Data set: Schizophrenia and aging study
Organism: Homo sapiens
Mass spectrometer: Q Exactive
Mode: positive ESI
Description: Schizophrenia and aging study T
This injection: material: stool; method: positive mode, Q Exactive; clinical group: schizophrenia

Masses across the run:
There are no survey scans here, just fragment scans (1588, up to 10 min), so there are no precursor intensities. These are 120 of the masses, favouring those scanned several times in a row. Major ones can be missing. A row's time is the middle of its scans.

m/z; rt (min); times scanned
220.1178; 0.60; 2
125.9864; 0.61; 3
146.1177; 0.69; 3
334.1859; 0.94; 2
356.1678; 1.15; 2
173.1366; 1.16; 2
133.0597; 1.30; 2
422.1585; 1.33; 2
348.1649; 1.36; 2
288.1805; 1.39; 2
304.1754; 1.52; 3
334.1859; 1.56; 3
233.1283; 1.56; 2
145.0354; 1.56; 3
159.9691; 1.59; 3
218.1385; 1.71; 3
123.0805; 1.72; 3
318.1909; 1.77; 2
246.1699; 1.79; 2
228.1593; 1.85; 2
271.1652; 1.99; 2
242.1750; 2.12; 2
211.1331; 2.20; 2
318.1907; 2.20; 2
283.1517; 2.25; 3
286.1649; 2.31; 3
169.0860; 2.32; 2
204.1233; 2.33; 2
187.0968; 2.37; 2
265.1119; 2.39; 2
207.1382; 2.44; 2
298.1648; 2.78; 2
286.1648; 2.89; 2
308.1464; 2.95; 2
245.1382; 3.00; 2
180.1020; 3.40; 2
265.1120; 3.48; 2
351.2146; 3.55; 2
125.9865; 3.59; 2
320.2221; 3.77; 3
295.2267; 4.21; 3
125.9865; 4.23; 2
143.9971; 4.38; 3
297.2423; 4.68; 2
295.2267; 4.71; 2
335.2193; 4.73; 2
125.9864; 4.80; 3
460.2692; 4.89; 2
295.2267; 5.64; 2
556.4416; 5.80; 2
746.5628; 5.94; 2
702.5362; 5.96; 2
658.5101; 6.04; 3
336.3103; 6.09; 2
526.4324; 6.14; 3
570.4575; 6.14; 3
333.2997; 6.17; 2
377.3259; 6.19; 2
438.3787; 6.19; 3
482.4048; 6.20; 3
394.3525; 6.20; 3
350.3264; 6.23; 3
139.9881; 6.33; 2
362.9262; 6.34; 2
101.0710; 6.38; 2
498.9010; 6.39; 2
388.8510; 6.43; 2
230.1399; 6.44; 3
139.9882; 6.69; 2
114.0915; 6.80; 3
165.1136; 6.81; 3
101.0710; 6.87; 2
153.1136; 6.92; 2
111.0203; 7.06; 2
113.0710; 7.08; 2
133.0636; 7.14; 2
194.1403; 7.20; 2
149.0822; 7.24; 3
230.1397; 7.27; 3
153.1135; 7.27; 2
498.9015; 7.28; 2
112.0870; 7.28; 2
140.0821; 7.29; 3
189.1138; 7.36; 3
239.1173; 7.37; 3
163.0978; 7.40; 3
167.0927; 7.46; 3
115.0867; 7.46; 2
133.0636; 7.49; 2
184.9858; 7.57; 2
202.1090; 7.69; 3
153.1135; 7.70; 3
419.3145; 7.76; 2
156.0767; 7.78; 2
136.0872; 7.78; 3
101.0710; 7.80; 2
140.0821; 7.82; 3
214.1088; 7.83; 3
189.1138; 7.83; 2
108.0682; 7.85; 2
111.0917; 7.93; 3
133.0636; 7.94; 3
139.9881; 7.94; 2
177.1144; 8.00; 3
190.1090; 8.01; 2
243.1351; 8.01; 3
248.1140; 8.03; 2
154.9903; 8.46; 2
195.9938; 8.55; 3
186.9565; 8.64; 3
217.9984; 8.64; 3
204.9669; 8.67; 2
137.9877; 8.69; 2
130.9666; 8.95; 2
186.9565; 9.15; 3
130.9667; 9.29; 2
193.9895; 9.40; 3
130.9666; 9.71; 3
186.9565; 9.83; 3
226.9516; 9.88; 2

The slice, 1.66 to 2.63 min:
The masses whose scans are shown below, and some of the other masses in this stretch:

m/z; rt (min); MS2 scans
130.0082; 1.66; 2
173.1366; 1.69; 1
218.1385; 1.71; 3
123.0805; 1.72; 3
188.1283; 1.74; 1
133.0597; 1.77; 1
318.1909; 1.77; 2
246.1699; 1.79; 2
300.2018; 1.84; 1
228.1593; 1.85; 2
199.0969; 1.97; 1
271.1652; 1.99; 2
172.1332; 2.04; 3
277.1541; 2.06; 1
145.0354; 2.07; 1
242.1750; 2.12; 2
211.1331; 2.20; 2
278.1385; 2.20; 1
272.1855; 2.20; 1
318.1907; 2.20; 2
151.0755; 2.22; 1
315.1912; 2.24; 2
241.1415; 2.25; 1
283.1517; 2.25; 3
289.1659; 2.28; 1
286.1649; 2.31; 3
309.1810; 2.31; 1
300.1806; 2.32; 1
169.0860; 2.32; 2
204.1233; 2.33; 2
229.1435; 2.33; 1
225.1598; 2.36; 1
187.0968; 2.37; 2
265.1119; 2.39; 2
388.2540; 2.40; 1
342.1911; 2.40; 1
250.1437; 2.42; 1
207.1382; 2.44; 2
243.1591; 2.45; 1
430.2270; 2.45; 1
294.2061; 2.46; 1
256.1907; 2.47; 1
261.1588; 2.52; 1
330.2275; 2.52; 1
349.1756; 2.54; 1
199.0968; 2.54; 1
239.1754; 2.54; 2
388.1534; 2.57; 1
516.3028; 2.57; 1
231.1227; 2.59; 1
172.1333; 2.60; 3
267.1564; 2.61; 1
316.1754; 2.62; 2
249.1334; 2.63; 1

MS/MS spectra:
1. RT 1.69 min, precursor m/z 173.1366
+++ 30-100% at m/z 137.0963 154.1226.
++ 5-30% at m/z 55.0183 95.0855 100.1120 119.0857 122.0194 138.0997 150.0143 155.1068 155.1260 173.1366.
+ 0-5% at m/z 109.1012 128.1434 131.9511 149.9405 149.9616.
Likely gabapentin, NCC1(CC(=O)O)CCCCC1 (C9H17NO2, [M+H]+). Confidence 0.89. Likely class: Carboxylic acids and derivatives. What was isolated is the M+1 isotope of that ion.

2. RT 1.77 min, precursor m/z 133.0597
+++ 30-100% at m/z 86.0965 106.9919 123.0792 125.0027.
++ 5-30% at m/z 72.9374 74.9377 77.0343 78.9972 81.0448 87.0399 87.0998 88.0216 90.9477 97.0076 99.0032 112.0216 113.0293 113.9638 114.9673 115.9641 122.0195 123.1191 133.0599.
Small ions: 81.0448 C4H5N2+.

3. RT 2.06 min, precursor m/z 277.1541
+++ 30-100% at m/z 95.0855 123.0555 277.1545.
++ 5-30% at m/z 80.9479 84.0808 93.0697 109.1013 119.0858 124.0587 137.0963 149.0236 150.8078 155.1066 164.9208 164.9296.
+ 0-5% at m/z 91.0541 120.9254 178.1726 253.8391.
Ion formula probably C15H21N2O3+. Another ion of the same compound would help confirm this. Confidence 0.53.
Peak assignments: 84.0808 C5H10N+ | 91.0541 C7H7+ | 93.0697 C7H9+ | 95.0855 C7H11+ | 109.1013 C8H13+ | 119.0858 C9H11+ | 123.0555 C6H7N2O+ | 137.0963 C9H13O+ | 149.0236 C8H5O3+ | 155.1066 C9H15O2+ | 277.1545 C15H21N2O3+ (precursor)

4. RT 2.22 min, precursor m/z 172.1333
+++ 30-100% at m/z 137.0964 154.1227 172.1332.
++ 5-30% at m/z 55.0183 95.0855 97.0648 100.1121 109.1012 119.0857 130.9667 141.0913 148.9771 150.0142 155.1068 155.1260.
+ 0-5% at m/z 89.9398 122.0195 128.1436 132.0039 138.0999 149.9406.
Tentative: gabapentin (C9H17NO2, [M+H]+), NCC1(CC(=O)O)CCCCC1, or a close isomer. Class: Organic acids and derivatives / Carboxylic acids and derivatives.
Peak assignments: 55.0183 C3H3O+ | 95.0855 C7H11+ | 109.1012 C8H13+ | 119.0857 C9H11+ | 137.0964 C9H13O+ | 154.1227 C9H16NO+ | 155.1068 C9H15O2+ | 172.1332 C9H18NO2+ (precursor)

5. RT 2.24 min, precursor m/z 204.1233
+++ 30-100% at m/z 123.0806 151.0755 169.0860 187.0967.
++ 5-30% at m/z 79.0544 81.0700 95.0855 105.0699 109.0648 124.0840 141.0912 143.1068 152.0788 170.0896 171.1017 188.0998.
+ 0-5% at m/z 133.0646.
Likely formula C9H14O4 ([M+NH4]+, ion C9H18NO4+). Confidence 0.98.
Peak assignments: 79.0544 C6H7+ | 81.0700 C6H9+ | 95.0855 C7H11+ | 105.0699 C8H9+ | 109.0648 C7H9O+ | 123.0806 C8H11O+ | 141.0912 C8H13O2+ | 143.1068 C8H15O2+ | 151.0755 C9H11O2+ | 169.0860 C9H13O3+ | 187.0967 C9H15O4+

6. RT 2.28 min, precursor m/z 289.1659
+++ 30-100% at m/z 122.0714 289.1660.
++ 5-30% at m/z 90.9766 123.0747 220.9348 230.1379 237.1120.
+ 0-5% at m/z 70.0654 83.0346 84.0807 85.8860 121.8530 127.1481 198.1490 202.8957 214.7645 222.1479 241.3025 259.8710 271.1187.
Small ions: 122.0714 C6H8N3+. Candidate ion formulas, none certain: C15H21N4O2+ 0.25.

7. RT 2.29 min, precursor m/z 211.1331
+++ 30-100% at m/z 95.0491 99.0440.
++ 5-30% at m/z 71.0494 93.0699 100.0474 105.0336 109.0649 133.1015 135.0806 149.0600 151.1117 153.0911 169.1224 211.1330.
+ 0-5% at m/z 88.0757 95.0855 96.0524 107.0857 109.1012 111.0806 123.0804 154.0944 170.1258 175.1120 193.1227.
Ion formula C12H19O3+; adduct and structure open. Confidence 1.00.
Peak assignments: 71.0494 C4H7O+ | 93.0699 C7H9+ | 95.0491 C6H7O+ | 95.0855 C7H11+ | 99.0440 C5H7O2+ | 105.0336 C7H5O+ | 107.0857 C8H11+ | 109.0649 C7H9O+ | 111.0806 C7H11O+ | 133.1015 C10H13+ | 135.0806 C9H11O+ | 149.0600 C9H9O2+ | 151.1117 C10H15O+ | 153.0911 C9H13O2+ | 169.1224 C10H17O2+ | 175.1120 C12H15O+ | 211.1330 C12H19O3+ (precursor)

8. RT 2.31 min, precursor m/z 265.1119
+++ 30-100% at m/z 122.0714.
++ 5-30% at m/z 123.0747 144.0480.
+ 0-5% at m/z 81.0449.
Ion formula C12H17N4OS+; adduct and structure open. Confidence 1.00. Likely class: Diazines.
Peak assignments: 122.0714 C6H8N3+ | 144.0480 C6H10NOS+

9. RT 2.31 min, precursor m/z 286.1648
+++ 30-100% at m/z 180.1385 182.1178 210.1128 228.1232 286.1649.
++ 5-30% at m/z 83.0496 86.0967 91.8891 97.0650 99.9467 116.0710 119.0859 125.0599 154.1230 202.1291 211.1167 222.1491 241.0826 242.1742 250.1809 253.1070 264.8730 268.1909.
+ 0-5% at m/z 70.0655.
Ion formula C14H24NO5+; adduct and structure open. Confidence 0.97.
Peak assignments: 70.0655 C4H8N+ | 83.0496 C5H7O+ | 86.0967 C5H12N+ | 97.0650 C6H9O+ | 116.0710 C5H10NO2+ | 119.0859 C9H11+ | 125.0599 C7H9O2+ | 154.1230 C9H16NO+ | 180.1385 C11H18NO+ | 182.1178 C10H16NO2+ | 210.1128 C11H16NO3+ | 222.1491 C13H20NO2+ | 228.1232 C11H18NO4+ | 286.1649 C14H24NO5+ (precursor)

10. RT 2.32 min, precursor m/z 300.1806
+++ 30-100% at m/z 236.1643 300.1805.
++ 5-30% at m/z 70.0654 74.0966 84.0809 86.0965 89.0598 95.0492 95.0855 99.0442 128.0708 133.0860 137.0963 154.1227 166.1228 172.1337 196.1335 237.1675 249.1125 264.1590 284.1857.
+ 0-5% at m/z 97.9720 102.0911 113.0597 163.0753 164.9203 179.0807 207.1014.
Ion formula C15H26NO5+; adduct and structure open. Confidence 0.99.
Peak assignments: 70.0654 C4H8N+ | 74.0966 C4H12N+ | 84.0809 C5H10N+ | 86.0965 C5H12N+ | 89.0598 C4H9O2+ | 95.0492 C6H7O+ | 95.0855 C7H11+ | 99.0442 C5H7O2+ | 102.0911 C5H12NO+ | 113.0597 C6H9O2+ | 128.0708 C6H10NO2+ | 133.0860 C6H13O3+ | 137.0963 C9H13O+ | 154.1227 C9H16NO+ | 163.0753 C10H11O2+ | 166.1228 C10H16NO+ | 172.1337 C9H18NO2+ | 196.1335 C11H18NO2+ | 207.1014 C12H15O3+ | 236.1643 C14H22NO2+ | 264.1590 C15H22NO3+ | 300.1805 C15H26NO5+ (precursor)

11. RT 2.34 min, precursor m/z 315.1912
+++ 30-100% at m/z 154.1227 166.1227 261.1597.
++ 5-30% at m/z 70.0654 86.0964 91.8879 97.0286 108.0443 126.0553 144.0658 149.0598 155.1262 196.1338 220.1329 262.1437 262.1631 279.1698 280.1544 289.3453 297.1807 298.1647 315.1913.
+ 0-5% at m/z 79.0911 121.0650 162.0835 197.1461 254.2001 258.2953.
Ion formula probably C15H27N2O5+. Confidence 0.79.
Peak assignments: 70.0654 C4H8N+ | 86.0964 C5H12N+ | 97.0286 C5H5O2+ | 108.0443 C6H6NO+ | 121.0650 C8H9O+ | 126.0553 C6H8NO2+ | 144.0658 C6H10NO3+ | 149.0598 C9H9O2+ | 154.1227 C9H16NO+ | 166.1227 C10H16NO+ | 196.1338 C11H18NO2+ | 220.1329 C13H18NO2+ | 261.1597 C15H21N2O2+ | 262.1437 C15H20NO3+ | 279.1698 C15H23N2O3+ | 280.1544 C15H22NO4+ | 297.1807 C15H25N2O4+ | 298.1647 C15H24NO5+ | 315.1913 C15H27N2O5+ (precursor)

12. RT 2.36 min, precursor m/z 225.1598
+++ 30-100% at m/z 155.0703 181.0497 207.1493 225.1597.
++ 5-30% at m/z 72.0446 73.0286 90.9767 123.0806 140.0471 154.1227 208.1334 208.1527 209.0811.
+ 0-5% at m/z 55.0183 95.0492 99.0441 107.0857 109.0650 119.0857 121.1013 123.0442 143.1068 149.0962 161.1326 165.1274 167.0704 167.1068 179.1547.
Likely formula C12H20N2O2 ([M+H]+, ion C12H21N2O2+).

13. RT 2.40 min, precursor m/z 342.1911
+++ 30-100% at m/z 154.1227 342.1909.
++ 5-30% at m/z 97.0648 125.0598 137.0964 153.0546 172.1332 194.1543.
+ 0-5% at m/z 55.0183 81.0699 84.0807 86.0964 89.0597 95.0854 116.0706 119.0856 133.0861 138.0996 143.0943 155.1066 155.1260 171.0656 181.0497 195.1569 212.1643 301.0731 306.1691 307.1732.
Likely formula C17H27NO6 ([M+H]+, ion C17H28NO6+). Confidence 0.82.
Structure candidates for C17H27NO6 [M+H]+, most likely first: 0.21 CC1COC(O)C2CC1CCN2C(=O)C(=O)C1(O)OCCCC1C | 0.10 CCCOC(=O)C1CCCCN1C(=O)C(=O)C1(O)OCCCC1C | 0.06 CC(OC(=O)NCC1(CC(=O)O)CCCCC1)OC(=O)C1CCC1 | 0.63 other
Peak assignments: 55.0183 C3H3O+ | 81.0699 C6H9+ | 84.0807 C5H10N+ | 86.0964 C5H12N+ | 89.0597 C4H9O2+ | 95.0854 C7H11+ | 97.0648 C6H9O+ | 116.0706 C5H10NO2+ | 119.0856 C9H11+ | 125.0598 C7H9O2+ | 133.0861 C6H13O3+ | 137.0964 C9H13O+ | 153.0546 C8H9O3+ | 154.1227 C9H16NO+ | 155.1066 C9H15O2+ | 171.0656 C8H11O4+ | 172.1332 C9H18NO2+ | 181.0497 C9H9O4+ | 194.1543 C12H20NO+ | 212.1643 C12H22NO2+ | 342.1909 C17H28NO6+ (precursor)

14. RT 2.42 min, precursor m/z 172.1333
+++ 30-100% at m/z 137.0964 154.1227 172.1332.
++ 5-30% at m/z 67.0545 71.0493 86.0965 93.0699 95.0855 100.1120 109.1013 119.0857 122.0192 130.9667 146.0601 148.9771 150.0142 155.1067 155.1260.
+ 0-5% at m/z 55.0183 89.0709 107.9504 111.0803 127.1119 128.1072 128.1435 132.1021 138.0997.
[M+H]+ of C9H17NO2. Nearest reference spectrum gabapentin, NCC1(CC(=O)O)CCCCC1; the fit is partial, so an isomer is as likely.
Peak assignments: 55.0183 C3H3O+ | 67.0545 C5H7+ | 93.0699 C7H9+ | 95.0855 C7H11+ | 109.1013 C8H13+ | 119.0857 C9H11+ | 137.0964 C9H13O+ | 154.1227 C9H16NO+ | 155.1067 C9H15O2+ | 172.1332 C9H18NO2+ (precursor)

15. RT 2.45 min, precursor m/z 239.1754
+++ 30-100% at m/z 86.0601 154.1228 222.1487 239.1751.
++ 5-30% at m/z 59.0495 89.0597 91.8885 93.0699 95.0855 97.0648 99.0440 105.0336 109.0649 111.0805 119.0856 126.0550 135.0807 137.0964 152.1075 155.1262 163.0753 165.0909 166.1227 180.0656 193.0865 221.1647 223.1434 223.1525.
Ion formula C13H23N2O2+; adduct and structure open. Confidence 0.95.
Peak assignments: 59.0495 C3H7O+ | 86.0601 C4H8NO+ | 93.0699 C7H9+ | 95.0855 C7H11+ | 97.0648 C6H9O+ | 99.0440 C5H7O2+ | 105.0336 C7H5O+ | 109.0649 C7H9O+ | 111.0805 C7H11O+ | 119.0856 C9H11+ | 126.0550 C6H8NO2+ | 135.0807 C9H11O+ | 137.0964 C9H13O+ | 152.1075 C9H14NO+ | 154.1228 C9H16NO+ | 165.0909 C10H13O2+ | 166.1227 C10H16NO+ | 221.1647 C13H21N2O+ | 222.1487 C13H20NO2+ | 223.1434 C12H19N2O2+ | 239.1751 C13H23N2O2+ (precursor)

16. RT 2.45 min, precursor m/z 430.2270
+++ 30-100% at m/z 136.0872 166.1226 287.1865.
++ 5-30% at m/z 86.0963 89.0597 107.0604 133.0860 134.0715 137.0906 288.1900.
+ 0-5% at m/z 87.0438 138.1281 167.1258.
Small ions: 166.1226 C10H16NO+, 136.0872 C7H10N3+, 134.0715 C7H8N3+, 133.0860 C6H13O3+, 107.0604 C6H7N2+, 89.0597 C4H9O2+, 86.0963 C5H12N+. Candidate ion formulas, none certain: C22H32N5O2S+ 0.29.

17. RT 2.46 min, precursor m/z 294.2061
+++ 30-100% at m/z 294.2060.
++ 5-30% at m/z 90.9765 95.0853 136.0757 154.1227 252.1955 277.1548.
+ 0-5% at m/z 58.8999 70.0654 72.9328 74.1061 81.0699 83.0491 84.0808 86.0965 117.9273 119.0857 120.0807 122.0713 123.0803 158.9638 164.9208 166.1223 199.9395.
Ion formula probably C17H28NO3+. Confidence 0.85.
Peak assignments: 70.0654 C4H8N+ | 81.0699 C6H9+ | 83.0491 C5H7O+ | 84.0808 C5H10N+ | 86.0965 C5H12N+ | 95.0853 C7H11+ | 119.0857 C9H11+ | 120.0807 C8H10N+ | 123.0803 C8H11O+ | 136.0757 C8H10NO+ | 154.1227 C9H16NO+ | 166.1223 C10H16NO+ | 252.1955 C15H26NO2+ | 294.2060 C17H28NO3+ (precursor)

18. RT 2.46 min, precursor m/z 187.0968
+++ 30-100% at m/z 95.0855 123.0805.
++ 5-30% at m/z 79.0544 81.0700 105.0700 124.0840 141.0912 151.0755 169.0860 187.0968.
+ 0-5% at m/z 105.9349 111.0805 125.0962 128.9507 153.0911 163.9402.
This mass peaks at the same time as that of scan 5, and together they fit one molecule, C9H14O4, as [M+NH4]+ there and [M+H]+ here. That would make the ion C9H15O4+.
Peak assignments: 79.0544 C6H7+ | 81.0700 C6H9+ | 95.0855 C7H11+ | 105.0700 C8H9+ | 111.0805 C7H11O+ | 123.0805 C8H11O+ | 125.0962 C8H13O+ | 141.0912 C8H13O2+ | 151.0755 C9H11O2+ | 169.0860 C9H13O3+ | 187.0968 C9H15O4+ (precursor)

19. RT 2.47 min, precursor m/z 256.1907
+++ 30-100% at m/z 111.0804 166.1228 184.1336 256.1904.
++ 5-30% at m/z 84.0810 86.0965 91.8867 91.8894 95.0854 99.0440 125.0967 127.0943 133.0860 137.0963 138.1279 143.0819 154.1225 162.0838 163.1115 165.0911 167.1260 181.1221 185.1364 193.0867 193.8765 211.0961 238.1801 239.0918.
Likely formula C14H25NO3 ([M+H]+, ion C14H26NO3+). Confidence 0.83.
Structure candidates for C14H25NO3 [M+H]+, most likely first: 0.09 CC(C)C1OCC2(CO)COC3(CCCCC3)N12 | 0.03 CCC(=O)CC1C=CC(O)C(CC(O)CC)N1C (in silico) | 0.88 other
Peak assignments: 84.0810 C5H10N+ | 86.0965 C5H12N+ | 95.0854 C7H11+ | 99.0440 C5H7O2+ | 111.0804 C7H11O+ | 125.0967 C8H13O+ | 137.0963 C9H13O+ | 138.1279 C9H16N+ | 154.1225 C9H16NO+ | 163.1115 C11H15O+ | 166.1228 C10H16NO+ | 181.1221 C11H17O2+ | 184.1336 C10H18NO2+ | 238.1801 C14H24NO2+ | 256.1904 C14H26NO3+ (precursor)

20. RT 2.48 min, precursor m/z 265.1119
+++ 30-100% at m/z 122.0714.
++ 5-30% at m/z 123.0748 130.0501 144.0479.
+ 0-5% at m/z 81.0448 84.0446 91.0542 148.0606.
Ion formula C12H17N4OS+; adduct and structure open. Confidence 1.00. Likely class: Diazines.
Peak assignments: 81.0448 C4H5N2+ | 91.0542 C7H7+ | 122.0714 C6H8N3+ | 144.0479 C6H10NOS+

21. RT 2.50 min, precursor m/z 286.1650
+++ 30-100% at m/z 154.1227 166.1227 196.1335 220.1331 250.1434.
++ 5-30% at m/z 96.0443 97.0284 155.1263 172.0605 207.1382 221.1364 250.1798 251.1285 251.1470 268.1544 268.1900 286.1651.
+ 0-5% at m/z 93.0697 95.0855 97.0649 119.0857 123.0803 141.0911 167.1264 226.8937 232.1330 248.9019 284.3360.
Likely formula C14H23NO5 ([M+H]+, ion C14H24NO5+). Confidence 0.95.
Structure candidates, most likely first: 0.12 O=C1CC2(CCCCC2)CN1C1OC(CO)C(O)C1O as [M+H]+ (in silico) | 0.03 CC(C)CC1CC(=O)N(CC2(O)OCC(O)C(O)C2O)C1 as [M+H-H2O]+ | 0.85 other
Peak assignments: 93.0697 C7H9+ | 96.0443 C5H6NO+ | 97.0284 C5H5O2+ | 97.0649 C6H9O+ | 119.0857 C9H11+ | 123.0803 C8H11O+ | 141.0911 C8H13O2+ | 154.1227 C9H16NO+ | 166.1227 C10H16NO+ | 172.0605 C7H10NO4+ | 196.1335 C11H18NO2+ | 207.1382 C13H19O2+ | 220.1331 C13H18NO2+ | 250.1434 C14H20NO3+ | 251.1285 C14H19O4+ | 268.1544 C14H22NO4+ | 286.1651 C14H24NO5+ (precursor)

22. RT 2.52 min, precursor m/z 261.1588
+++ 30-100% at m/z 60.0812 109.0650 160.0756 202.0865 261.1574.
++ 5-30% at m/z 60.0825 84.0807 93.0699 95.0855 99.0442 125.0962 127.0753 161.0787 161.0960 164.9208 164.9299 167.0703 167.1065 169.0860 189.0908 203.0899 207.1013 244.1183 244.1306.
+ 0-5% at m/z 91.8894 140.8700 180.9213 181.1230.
Mass differences fit C3H9N to 202.0865. Small ions: 127.0753 C7H11O2+, 125.0962 C8H13O+, 109.0650 C7H9O+, 99.0442 C5H7O2+, 95.0855 C7H11+, 93.0699 C7H9+, 84.0807 C5H10N+, 60.0812 C3H10N+.

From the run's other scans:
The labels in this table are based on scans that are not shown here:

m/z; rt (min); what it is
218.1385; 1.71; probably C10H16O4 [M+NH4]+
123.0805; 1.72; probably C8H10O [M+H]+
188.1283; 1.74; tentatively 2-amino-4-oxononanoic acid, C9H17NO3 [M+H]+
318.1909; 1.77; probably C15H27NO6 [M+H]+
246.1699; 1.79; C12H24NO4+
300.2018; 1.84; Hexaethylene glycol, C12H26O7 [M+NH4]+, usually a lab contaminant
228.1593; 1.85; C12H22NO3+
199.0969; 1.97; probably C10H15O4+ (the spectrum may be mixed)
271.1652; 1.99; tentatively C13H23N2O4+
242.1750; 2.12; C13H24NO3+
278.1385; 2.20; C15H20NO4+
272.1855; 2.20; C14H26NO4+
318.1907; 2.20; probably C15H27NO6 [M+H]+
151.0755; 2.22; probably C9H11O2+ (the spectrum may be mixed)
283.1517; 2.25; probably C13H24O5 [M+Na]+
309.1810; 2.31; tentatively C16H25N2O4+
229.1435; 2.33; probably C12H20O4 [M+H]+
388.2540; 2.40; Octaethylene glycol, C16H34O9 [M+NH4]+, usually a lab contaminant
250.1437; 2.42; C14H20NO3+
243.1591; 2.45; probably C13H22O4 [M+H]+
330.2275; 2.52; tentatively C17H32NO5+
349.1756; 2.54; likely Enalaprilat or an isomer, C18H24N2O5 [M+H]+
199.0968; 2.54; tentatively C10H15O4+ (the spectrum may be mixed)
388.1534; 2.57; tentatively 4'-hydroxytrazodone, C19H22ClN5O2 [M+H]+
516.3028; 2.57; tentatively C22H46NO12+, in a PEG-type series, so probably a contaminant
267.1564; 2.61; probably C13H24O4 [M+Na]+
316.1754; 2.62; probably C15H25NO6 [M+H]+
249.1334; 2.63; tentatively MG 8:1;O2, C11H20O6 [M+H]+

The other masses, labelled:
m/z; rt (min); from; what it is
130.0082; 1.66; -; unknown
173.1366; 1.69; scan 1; perhaps an isotope peak of C9H18NO2+
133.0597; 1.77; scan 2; unknown
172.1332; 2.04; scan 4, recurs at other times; tentatively gabapentin or an isomer, C9H17NO2 [M+H]+ (perhaps background, or a peak's tail)
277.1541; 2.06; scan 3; tentatively C15H21N2O3+
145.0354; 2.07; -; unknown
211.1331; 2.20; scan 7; C12H19O3+
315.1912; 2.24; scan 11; tentatively C15H27N2O5+
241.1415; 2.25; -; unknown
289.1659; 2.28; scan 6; unknown
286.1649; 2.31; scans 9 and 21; probably C14H23NO5 [M+H]+
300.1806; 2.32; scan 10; C15H26NO5+
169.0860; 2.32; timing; probably [M+H-H2O]+ of the molecule that gives 204.1233 (C9H14O4)
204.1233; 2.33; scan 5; probably C9H14O4 [M+NH4]+
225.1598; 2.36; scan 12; probably C12H20N2O2 [M+H]+
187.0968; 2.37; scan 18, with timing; probably [M+H]+ of the molecule that gives 204.1233 (C9H14O4)
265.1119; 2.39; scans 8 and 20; C12H17N4OS+
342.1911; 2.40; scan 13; probably C17H27NO6 [M+H]+
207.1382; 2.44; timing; probably [M+H-2H2O]+ of the molecule that gives 243.1591 (C13H22O4)
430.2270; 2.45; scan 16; unknown
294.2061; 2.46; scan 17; tentatively C17H28NO3+
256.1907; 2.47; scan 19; probably C14H25NO3 [M+H]+
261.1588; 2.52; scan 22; unknown
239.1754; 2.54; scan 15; C13H23N2O2+
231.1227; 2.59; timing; probably [M+H-H2O]+ of the molecule that gives 249.1334 (tentatively MG 8:1;O2)
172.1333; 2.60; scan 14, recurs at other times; tentatively gabapentin or an isomer, C9H17NO2 [M+H]+ (perhaps background, or a peak's tail)

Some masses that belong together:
- At 2.33 min, 3 masses probably come from one molecule, C9H14O4: 204.1233 [M+NH4]+, 187.0968 [M+H]+ and 169.0860 [M+H-H2O]+.
- At 2.45 min, 2 masses probably come from one molecule, C13H22O4: 243.1591 [M+H]+ and 207.1382 [M+H-2H2O]+.
- At 2.63 min, 2 masses probably come from one molecule, tentatively MG 8:1;O2 (C11H20O6): 249.1334 [M+H]+ and 231.1227 [M+H-H2O]+.